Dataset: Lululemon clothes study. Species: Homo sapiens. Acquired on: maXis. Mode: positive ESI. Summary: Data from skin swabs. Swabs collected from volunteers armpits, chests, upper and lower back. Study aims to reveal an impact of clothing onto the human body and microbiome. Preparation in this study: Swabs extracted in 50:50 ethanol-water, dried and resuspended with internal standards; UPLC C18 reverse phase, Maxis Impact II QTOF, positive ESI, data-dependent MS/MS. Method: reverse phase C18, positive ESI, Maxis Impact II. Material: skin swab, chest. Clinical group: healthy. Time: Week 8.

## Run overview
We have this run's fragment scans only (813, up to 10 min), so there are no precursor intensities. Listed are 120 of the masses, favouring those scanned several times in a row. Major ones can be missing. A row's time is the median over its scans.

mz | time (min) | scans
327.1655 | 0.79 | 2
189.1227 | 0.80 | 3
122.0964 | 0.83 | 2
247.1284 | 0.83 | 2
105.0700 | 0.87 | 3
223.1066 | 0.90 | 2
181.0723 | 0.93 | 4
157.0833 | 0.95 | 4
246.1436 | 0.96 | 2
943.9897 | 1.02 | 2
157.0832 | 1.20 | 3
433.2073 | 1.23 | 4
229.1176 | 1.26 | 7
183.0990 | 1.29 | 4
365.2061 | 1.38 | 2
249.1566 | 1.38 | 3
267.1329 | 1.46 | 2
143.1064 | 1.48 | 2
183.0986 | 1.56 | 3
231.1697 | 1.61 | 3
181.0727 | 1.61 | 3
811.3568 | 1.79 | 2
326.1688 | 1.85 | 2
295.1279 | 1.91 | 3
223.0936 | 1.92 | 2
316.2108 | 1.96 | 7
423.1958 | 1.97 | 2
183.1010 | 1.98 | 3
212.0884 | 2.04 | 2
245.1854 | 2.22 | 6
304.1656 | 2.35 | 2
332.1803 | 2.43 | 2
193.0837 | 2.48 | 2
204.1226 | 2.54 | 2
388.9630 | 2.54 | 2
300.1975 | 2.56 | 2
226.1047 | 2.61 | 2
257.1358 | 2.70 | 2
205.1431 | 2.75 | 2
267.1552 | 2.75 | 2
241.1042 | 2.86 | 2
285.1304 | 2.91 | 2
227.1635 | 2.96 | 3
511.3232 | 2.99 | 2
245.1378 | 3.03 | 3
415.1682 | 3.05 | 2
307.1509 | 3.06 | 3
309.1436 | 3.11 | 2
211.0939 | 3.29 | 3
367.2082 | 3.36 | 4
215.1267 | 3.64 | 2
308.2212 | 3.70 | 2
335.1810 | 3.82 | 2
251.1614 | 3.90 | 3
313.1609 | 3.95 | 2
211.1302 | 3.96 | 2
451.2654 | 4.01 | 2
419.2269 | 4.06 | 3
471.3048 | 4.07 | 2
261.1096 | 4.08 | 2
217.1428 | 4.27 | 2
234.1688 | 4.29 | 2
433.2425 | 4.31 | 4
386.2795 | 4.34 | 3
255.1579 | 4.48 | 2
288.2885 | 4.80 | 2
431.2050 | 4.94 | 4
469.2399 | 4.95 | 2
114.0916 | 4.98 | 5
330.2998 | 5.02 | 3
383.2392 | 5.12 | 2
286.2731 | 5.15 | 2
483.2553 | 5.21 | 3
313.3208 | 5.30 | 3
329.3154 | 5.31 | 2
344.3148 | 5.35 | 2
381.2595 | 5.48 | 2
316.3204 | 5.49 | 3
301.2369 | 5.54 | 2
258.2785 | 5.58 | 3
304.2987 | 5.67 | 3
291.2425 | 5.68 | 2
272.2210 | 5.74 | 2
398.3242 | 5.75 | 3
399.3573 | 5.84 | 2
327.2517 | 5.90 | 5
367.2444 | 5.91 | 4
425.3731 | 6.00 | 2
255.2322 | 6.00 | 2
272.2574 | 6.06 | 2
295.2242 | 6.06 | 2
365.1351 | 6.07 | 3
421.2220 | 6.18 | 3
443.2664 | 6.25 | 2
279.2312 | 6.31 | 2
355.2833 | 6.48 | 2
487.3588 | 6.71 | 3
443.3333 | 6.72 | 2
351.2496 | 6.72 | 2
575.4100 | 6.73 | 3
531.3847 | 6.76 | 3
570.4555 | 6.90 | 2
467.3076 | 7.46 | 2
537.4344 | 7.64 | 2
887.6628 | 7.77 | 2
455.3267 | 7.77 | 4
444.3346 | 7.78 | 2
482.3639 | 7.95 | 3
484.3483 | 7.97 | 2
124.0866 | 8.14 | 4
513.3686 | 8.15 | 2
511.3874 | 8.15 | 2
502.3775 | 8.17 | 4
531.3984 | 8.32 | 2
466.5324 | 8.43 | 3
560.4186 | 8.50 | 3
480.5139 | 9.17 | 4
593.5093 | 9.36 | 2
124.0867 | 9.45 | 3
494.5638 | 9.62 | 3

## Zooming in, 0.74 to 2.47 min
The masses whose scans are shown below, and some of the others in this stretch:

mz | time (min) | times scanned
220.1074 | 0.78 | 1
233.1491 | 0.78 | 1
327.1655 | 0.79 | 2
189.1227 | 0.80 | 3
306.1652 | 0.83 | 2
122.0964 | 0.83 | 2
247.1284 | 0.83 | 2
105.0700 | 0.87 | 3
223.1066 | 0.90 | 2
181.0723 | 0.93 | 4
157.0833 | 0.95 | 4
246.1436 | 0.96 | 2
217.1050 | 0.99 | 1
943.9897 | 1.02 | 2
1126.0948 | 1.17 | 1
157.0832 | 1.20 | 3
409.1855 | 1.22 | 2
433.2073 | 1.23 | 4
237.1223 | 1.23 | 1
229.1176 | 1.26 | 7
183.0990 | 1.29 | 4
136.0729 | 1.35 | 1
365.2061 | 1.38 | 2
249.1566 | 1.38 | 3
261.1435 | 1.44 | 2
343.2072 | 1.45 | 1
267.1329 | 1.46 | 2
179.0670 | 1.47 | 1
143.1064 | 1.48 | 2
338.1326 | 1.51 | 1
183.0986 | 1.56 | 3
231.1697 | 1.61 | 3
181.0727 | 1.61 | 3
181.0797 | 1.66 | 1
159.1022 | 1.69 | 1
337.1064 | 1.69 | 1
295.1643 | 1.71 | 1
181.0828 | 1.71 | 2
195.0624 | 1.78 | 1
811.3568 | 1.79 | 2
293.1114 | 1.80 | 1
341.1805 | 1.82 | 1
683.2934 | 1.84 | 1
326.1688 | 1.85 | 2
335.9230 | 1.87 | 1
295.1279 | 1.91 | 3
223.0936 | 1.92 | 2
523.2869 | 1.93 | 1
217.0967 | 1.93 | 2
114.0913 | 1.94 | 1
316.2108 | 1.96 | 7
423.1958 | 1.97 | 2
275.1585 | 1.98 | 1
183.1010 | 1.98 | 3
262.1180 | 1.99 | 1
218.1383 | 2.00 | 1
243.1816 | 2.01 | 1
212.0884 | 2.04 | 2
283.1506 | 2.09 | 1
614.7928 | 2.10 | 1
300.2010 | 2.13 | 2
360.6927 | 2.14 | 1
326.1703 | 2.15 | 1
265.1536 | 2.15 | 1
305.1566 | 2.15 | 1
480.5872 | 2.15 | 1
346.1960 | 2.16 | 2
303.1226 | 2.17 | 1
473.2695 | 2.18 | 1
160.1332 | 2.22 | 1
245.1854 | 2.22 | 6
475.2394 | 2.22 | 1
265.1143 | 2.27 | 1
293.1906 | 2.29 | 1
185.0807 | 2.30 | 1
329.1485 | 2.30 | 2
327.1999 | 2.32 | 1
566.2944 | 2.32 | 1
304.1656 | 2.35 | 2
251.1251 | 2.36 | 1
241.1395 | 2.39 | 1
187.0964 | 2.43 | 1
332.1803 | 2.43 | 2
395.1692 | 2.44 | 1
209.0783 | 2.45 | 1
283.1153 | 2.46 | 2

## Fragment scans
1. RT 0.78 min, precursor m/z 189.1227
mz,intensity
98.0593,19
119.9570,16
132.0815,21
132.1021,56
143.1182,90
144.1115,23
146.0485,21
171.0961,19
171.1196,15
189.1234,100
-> Ion C8H17N2O3+, likely [M+H]+ of C8H16N2O3; structure open. Likely class: Carboxylic acids and derivatives.
Assigned peaks:
  98.0593: C5H8NO+
  132.1021: C6H14NO2+
  143.1182: C7H15N2O+
  189.1234: C8H17N2O3+ precursor
Ranked candidates for C8H16N2O3 [M+H]+:
  Gly-Leu, CC(C)CC(NC(=O)CN)C(=O)O (0.30)
  Gly-Ile, CCC(C)C(NC(=O)CN)C(=O)O (0.10)
  H-Gly-NLE-OH, CCCCC(NC(=O)CN)C(=O)O (0.04)
  not listed (0.56)

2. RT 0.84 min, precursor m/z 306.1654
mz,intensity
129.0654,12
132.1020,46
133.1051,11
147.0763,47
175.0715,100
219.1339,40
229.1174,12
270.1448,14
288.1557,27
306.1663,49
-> Ion C12H24N3O6+, likely [M+H]+ of C12H23N3O6; structure open.
Assigned peaks:
  129.0654: C5H9N2O2+
  132.1020: C6H14NO2+
  147.0763: C5H11N2O3+
  175.0715: C6H11N2O4+
  219.1339: C9H19N2O4+
  229.1174: C10H17N2O4+
  270.1448: C12H20N3O4+
  288.1557: C12H22N3O5+
  306.1663: C12H24N3O6+ precursor

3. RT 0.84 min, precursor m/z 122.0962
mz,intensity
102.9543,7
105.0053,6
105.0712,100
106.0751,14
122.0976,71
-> The ion is C8H12N+.
Assigned peaks:
  105.0712: C8H9+
  122.0976: C8H12N+ precursor

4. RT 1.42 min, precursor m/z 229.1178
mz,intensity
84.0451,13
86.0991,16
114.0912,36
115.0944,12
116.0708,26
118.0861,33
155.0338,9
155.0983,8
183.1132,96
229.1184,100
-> Tentatively Pyroglutamylvaline, CC(C)C(NC(=O)C1CCC(=O)N1)C(=O)O or a related isomer (C10H16N2O4, [M+H]+). Likely class: Carboxylic acids and derivatives.
Assigned peaks:
  84.0451: C4H6NO+
  114.0912: C6H12NO+
  116.0708: C5H10NO2+
  118.0861: C5H12NO2+
  155.0338: C7H7O4+
  183.1132: C9H15N2O2+
  229.1184: C10H17N2O4+ precursor
Ranked candidates for C10H16N2O4 [M+H]+:
  Pyroglutamylvaline, CC(C)C(NC(=O)C1CCC(=O)N1)C(=O)O (0.43)
  not listed (0.57)

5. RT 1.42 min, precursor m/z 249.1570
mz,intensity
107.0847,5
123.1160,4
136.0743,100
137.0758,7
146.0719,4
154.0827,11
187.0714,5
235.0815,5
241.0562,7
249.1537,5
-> The ion is C12H22N2NaO2+. A better scan would help confirm this.
Assigned peaks:
  154.0827: C6H13NNaO2+

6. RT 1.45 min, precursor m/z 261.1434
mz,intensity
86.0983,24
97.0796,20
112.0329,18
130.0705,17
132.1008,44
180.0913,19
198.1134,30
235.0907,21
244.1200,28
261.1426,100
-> Tentatively gamma-Glutamylleucine, CC(C)CC(NC(=O)CCC(N)C(=O)O)C(=O)O or a related isomer (C11H20N2O5, [M+H]+).

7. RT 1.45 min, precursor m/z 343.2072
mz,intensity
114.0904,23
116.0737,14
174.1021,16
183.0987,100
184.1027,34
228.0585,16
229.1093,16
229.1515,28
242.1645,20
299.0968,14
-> The ion is C16H32NaO6+. A better scan would help confirm this.

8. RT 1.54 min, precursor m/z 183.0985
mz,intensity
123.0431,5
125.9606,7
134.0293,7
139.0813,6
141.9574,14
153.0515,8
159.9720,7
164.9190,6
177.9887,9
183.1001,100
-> Best ion formula, uncertain: C8H16NaO3+. A better scan would help confirm this.

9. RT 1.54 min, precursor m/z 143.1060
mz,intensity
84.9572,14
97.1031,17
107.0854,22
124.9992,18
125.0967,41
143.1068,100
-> Ion C8H15O2+, likely [M+H]+ of C8H14O2; structure open.
Assigned peaks:
  97.1031: C7H13+
  107.0854: C8H11+
  125.0967: C8H13O+
  143.1068: C8H15O2+ precursor
Ranked candidates for C8H14O2 [M+H]+:
  CCCC1CCCC(=O)O1 (0.25)
  5,5-dimethyloxepan-2-one, CC1(C)CCOC(=O)CC1 (0.08)
  gamma-Octanolactone, CCCCC1CCC(=O)O1 (0.08)
  not listed (0.59)

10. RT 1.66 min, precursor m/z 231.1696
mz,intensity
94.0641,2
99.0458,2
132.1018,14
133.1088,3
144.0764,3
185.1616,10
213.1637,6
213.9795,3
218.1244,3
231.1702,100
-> Best ion formula, uncertain: C11H23N2O3+.

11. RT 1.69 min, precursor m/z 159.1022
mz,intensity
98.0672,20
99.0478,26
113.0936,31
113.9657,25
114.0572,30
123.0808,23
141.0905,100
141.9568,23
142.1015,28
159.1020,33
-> Ion C8H15O3+, likely [M+H]+ of C8H14O3; structure open.

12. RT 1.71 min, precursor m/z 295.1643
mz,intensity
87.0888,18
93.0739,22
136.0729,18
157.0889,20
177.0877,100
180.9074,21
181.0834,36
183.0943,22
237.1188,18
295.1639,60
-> Ion C15H23N2O4+, likely [M+H]+ of C15H22N2O4; structure open. A better scan would help confirm this.
Assigned peaks:
  177.0877: C6H13N2O4+
  295.1639: C15H23N2O4+ precursor

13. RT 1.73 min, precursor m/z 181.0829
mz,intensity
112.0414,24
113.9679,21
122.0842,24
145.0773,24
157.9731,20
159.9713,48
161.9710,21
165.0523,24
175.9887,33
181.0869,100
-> Comes out with scan 11, and together they fit one molecule, C8H14O3, as [M+H]+ there and [M+Na]+ here. Without that clue: Reads as inorganic or metal-containing ion. A better scan would help confirm this.

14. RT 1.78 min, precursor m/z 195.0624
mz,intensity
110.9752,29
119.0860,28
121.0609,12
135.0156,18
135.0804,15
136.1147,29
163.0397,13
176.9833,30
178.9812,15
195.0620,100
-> Best ion formula, uncertain: C8H12NaO4+. A better scan would help confirm this.

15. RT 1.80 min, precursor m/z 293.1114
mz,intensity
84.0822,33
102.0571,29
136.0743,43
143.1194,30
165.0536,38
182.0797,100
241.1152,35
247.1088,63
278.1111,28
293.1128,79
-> Best ion formula, uncertain: C14H17N2O5+.

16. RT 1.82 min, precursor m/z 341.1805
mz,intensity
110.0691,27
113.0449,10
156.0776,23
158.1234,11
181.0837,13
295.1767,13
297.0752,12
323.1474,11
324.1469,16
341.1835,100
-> Losses from the precursor: CH2O2 to 295.1767. Formula: undetermined. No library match.

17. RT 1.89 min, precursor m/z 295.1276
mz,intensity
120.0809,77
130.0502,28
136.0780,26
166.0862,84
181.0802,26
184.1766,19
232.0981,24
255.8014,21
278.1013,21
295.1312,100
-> Tentatively Glutamylphenylalanine, NC(CCC(=O)NC(Cc1ccccc1)C(=O)O)C(=O)O (C14H18N2O5, [M+H]+). Likely class: Carboxylic acids and derivatives.
Assigned peaks:
  120.0809: C8H10N+
  130.0502: C5H8NO3+
  166.0862: C9H12NO2+
  181.0802: C5H13N2O5+
  232.0981: C13H14NO3+
  278.1013: C14H16NO5+
  295.1312: C14H19N2O5+ precursor
Ranked candidates for C14H18N2O5 [M+H]+:
  Glutamylphenylalanine, NC(CCC(=O)NC(Cc1ccccc1)C(=O)O)C(=O)O (0.56)
  not listed (0.44)

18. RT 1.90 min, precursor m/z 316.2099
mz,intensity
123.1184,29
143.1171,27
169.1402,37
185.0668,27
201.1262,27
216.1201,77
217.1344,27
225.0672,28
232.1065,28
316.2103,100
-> Best ion formula, uncertain: C16H30NO5+. A better scan would help confirm this. Much of the strong signal is not assigned to this ion.

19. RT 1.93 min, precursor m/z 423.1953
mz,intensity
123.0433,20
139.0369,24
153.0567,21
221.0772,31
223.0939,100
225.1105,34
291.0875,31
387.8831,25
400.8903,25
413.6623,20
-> Formula: undetermined. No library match.

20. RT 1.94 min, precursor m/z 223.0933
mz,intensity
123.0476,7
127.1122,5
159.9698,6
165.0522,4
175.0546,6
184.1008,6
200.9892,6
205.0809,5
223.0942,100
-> Best ion formula, uncertain: C10H16NaO4+. A better scan would help confirm this.

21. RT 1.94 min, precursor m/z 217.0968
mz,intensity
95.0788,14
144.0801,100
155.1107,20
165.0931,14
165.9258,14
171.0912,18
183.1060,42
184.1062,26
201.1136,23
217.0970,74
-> Best ion formula, uncertain: C12H13N2O2+. Much of the strong signal is not assigned to this ion.

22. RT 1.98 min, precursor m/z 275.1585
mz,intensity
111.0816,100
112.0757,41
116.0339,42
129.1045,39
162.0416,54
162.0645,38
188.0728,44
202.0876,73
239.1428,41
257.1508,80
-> Formula candidates: C12H23N2O5+, score 0.77. If right, neutral C12H22N2O5, [M+H]+. If C12H23N2O5+: assigned ions: 257.1508 C12H21N2O4+, 162.0416 C5H8NO5+, 116.0339 C4H6NO3+, 112.0757 C6H10NO+, 111.0816 C7H11O+. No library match.

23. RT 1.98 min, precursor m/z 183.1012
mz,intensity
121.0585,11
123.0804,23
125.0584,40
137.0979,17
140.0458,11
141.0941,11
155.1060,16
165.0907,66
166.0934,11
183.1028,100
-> Ion C10H15O3+, likely [M+H]+ of C10H14O3; structure open.
Assigned peaks:
  123.0804: C8H11O+
  125.0584: C7H9O2+
  137.0979: C9H13O+
  155.1060: C9H15O2+
  165.0907: C10H13O2+
  183.1028: C10H15O3+ precursor

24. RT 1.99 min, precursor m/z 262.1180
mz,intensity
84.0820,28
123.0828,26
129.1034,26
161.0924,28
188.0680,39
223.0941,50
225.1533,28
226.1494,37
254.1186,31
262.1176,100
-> Best ion formula, uncertain: C13H16N3O3+. A better scan would help confirm this. Much of the strong signal is not assigned to this ion.

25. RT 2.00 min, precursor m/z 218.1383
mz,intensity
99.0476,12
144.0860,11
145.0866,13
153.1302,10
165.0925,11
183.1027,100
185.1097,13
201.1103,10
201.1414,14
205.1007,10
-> Ion C10H20NO4+, likely [M+NH4]+ of C10H16O4; structure open. A better scan would help confirm this.
Assigned peaks:
  145.0866: C7H13O3+
  165.0925: C10H13O2+
  183.1027: C10H15O3+
  201.1103: C10H17O4+
Ranked candidates for C10H16O4 [M+NH4]+:
  6,9-dioxo-decanoic acid, CC(=O)CCC(=O)CCCCC(=O)O (0.29)
  2-[1-(carboxymethyl)cyclohexyl]acetic acid, O=C(O)CC1(CC(=O)O)CCCCC1 (0.04)
  not listed (0.67)

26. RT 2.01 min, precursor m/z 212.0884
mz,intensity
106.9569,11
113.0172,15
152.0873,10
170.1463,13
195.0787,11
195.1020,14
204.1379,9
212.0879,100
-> The ion is C8H15NNaO4+. Another ion of the same compound would help confirm this.

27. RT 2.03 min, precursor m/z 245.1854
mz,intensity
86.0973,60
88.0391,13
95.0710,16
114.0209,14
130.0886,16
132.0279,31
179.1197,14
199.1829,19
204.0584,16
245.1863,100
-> Best ion formula, uncertain: C12H25N2O3+. A better scan would help confirm this.

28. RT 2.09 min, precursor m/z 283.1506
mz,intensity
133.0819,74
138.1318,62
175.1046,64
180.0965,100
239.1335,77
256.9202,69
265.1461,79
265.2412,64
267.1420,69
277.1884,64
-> Best ion formula, uncertain: C15H23O5+. A better scan would help confirm this.

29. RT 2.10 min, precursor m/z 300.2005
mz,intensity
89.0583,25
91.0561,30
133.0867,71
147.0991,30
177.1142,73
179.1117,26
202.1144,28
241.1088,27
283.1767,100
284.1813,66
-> The ion is C12H30NO7+. A better scan would help confirm this. Much of the strong signal is not assigned to this ion.

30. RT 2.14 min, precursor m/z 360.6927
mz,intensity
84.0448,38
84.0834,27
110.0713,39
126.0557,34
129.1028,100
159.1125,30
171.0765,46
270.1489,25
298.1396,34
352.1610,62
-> Formula: undetermined. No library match.

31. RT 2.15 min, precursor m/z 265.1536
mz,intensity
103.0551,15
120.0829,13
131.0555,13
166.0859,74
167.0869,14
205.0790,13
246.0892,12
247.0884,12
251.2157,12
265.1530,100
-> Best ion formula, uncertain: C14H21N2O3+. A better scan would help confirm this.

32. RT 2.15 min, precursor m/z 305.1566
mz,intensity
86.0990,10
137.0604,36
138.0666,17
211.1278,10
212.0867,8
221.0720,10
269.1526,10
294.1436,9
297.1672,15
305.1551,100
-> Formula: undetermined. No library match.

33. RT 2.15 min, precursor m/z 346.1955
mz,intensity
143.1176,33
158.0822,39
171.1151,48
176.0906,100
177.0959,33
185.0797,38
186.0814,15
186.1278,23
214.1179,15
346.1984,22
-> Losses from the precursor: C8H13NO5 to 143.1176. Formula: undetermined. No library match.

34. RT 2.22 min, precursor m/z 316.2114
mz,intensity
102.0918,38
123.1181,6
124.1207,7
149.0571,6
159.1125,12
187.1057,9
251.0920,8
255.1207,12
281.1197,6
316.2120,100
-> Best ion formula, uncertain: C16H30NO5+. A better scan would help confirm this.

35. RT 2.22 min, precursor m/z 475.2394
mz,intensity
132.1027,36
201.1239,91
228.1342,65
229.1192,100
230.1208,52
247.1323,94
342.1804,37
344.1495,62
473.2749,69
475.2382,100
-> Formula candidates: C23H36N2NaO7+, score 0.08. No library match.

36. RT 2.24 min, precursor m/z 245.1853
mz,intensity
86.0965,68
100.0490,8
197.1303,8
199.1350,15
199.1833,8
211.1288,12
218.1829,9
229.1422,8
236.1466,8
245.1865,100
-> Ion C12H25N2O3+, likely [M+H]+ of C12H24N2O3; structure open.
Assigned peaks:
  86.0965: C5H12N+
  197.1303: C10H17N2O2+
  199.1350: C11H19O3+
  245.1865: C12H25N2O3+ precursor
Ranked candidates for C12H24N2O3 [M+H]+:
  Leucylleucine, CC(C)CC(N)C(=O)NC(CC(C)C)C(=O)O (0.11)
  H-Leu-Ile-OH, CCC(C)C(NC(=O)C(N)CC(C)C)C(=O)O (0.07)
  not listed (0.82)

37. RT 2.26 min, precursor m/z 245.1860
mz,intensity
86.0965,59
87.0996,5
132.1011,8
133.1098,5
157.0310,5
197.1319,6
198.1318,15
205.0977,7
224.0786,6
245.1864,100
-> Ion C12H25N2O3+, likely [M+H]+ of C12H24N2O3; structure open. Likely class: Carboxylic acids and derivatives.
Assigned peaks:
  86.0965: C5H12N+
  132.1011: C6H14NO2+
  245.1864: C12H25N2O3+ precursor
Ranked candidates for C12H24N2O3 [M+H]+:
  Leucylleucine, CC(C)CC(N)C(=O)NC(CC(C)C)C(=O)O (0.09)
  H-Leu-Ile-OH, CCC(C)C(NC(=O)C(N)CC(C)C)C(=O)O (0.07)
  not listed (0.84)

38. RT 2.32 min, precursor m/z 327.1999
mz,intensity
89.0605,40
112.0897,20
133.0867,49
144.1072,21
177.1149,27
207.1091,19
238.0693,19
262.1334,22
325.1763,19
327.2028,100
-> Tentatively heptaethylene glycol, OCCOCCOCCOCCOCCOCCOCCO (C14H30O8, [M+H]+). Much of the strong signal is not assigned to this ion.

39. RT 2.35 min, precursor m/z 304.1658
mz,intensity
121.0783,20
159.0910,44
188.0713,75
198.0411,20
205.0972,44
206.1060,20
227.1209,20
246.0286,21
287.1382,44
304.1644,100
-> Likely Val-trp, CC(C)C(N)C(=O)NC(Cc1c[nH]c2ccccc12)C(=O)O or a close isomer (C16H21N3O3, [M+H]+).
Assigned peaks:
  159.0910: C10H11N2+
  188.0713: C11H10NO2+
  205.0972: C11H13N2O2+
  287.1382: C16H19N2O3+
  304.1644: C16H22N3O3+ precursor
Ranked candidates for C16H21N3O3 [M+H]+:
  Val-trp, CC(C)C(N)C(=O)NC(Cc1c[nH]c2ccccc12)C(=O)O (0.40)
  tryptophylvaline, CC(C)C(NC(=O)C(N)Cc1c[nH]c2ccccc12)C(=O)O (0.08)
  2-(2-aminopentanoylamino)-3-(1H-indol-3-yl)propanoic acid, CCCC(N)C(=O)NC(Cc1c[nH]c2ccccc12)C(=O)O (0.04)
  not listed (0.48)

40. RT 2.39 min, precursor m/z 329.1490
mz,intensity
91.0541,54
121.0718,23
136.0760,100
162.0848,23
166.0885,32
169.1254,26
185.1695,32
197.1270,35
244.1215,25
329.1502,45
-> Best ion formula, uncertain: C18H21N2O4+.

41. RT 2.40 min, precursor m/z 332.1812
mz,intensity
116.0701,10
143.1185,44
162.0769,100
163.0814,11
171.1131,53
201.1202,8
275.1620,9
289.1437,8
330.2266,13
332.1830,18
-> Best ion formula, uncertain: C14H26N3O6+.
Assigned peaks:
  116.0701: C5H10NO2+
  143.1185: C7H15N2O+
  162.0769: C6H12NO4+
  171.1131: C8H15N2O2+
  275.1620: C12H23N2O5+
  332.1830: C14H26N3O6+ precursor

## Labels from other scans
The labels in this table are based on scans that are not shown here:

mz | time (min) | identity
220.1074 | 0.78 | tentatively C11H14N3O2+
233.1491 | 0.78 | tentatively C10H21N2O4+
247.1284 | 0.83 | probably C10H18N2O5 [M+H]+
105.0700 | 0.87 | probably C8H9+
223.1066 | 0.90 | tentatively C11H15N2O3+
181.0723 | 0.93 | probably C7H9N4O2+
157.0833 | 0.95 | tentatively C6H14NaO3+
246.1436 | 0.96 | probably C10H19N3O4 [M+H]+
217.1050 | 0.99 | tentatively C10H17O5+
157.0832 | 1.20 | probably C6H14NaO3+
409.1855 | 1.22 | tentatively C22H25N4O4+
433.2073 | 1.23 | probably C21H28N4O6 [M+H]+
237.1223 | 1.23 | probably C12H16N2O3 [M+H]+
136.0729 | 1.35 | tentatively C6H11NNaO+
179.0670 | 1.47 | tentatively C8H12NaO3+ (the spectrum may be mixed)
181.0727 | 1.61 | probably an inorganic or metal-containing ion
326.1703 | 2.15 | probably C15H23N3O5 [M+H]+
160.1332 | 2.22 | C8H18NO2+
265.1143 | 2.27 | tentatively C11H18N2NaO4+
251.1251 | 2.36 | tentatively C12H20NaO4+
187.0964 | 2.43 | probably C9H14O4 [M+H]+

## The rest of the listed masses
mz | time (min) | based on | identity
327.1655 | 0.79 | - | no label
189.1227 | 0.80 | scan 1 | probably C8H16N2O3 [M+H]+
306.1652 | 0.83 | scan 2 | probably C12H23N3O6 [M+H]+
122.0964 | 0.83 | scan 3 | C8H12N+
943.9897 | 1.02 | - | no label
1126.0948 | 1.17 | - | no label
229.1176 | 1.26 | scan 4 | tentatively Pyroglutamylvaline or an isomer, C10H16N2O4 [M+H]+
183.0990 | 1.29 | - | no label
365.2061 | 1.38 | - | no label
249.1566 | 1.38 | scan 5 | probably C12H22N2NaO2+
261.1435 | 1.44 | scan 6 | tentatively gamma-Glutamylleucine or an isomer, C11H20N2O5 [M+H]+
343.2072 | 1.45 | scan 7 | probably C16H32NaO6+
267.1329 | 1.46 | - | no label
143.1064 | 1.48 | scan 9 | probably C8H14O2 [M+H]+
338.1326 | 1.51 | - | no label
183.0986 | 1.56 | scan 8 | tentatively C8H16NaO3+
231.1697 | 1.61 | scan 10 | tentatively C11H23N2O3+
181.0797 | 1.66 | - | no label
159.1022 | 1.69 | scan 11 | probably C8H14O3 [M+H]+
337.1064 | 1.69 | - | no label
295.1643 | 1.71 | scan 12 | probably C15H22N2O4 [M+H]+
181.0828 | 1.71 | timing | probably [M+Na]+ of the molecule that gives 159.1022 (C8H14O3)
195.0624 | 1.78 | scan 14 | tentatively C8H12NaO4+
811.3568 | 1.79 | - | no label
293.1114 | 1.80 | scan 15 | tentatively C14H17N2O5+
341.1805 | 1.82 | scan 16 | no label
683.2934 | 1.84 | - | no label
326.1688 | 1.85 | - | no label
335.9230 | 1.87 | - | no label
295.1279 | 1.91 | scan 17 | tentatively Glutamylphenylalanine, C14H18N2O5 [M+H]+
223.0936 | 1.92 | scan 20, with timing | probably [M+Na]+ of the molecule that gives 218.1383 (C10H16O4)
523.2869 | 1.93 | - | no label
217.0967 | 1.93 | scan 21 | tentatively C12H13N2O2+ (the spectrum may be mixed)
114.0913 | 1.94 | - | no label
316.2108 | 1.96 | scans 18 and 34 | tentatively C16H30NO5+ (the spectrum may be mixed)
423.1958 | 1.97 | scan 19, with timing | probably [2M+Na]+ of the molecule that gives 218.1383 (C10H16O4)
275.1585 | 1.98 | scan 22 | no label
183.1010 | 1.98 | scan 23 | probably C10H14O3 [M+H]+
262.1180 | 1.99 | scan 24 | tentatively C13H16N3O3+ (the spectrum may be mixed)
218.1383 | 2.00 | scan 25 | probably C10H16O4 [M+NH4]+
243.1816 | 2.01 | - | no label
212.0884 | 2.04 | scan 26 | probably C8H15NNaO4+
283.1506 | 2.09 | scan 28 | tentatively C15H23O5+
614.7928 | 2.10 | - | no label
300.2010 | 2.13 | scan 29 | probably C12H30NO7+ (the spectrum may be mixed), in a PEG-type series, so probably a contaminant
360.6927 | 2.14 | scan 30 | no label
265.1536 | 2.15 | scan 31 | tentatively C14H21N2O3+
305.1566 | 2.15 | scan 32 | no label
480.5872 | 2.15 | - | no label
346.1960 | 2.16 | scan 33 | no label
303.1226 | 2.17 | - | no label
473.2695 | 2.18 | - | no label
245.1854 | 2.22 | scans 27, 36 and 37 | probably C12H24N2O3 [M+H]+
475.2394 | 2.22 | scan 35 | no label
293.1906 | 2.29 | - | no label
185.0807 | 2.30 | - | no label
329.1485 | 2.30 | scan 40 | tentatively C18H21N2O4+
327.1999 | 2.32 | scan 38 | tentatively heptaethylene glycol, C14H30O8 [M+H]+ (the spectrum may be mixed), usually a lab contaminant
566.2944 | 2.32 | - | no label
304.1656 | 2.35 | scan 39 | likely Val-trp or an isomer, C16H21N3O3 [M+H]+
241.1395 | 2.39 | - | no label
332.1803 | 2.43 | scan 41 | tentatively C14H26N3O6+
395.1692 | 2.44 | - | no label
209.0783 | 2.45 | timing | probably [M+Na]+ of the molecule that gives 187.0964 (C9H14O4)
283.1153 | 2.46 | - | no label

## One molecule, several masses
- At 1.69 min, 2 masses probably come from one molecule, C8H14O3: 159.1022 [M+H]+ and 181.0828 [M+Na]+.
- At 2.00 min, 3 masses probably come from one molecule, C10H16O4: 218.1383 [M+NH4]+, 223.0936 [M+Na]+ and 423.1958 [2M+Na]+.
- At 2.43 min, 2 masses probably come from one molecule, C9H14O4: 187.0964 [M+H]+ and 209.0783 [M+Na]+.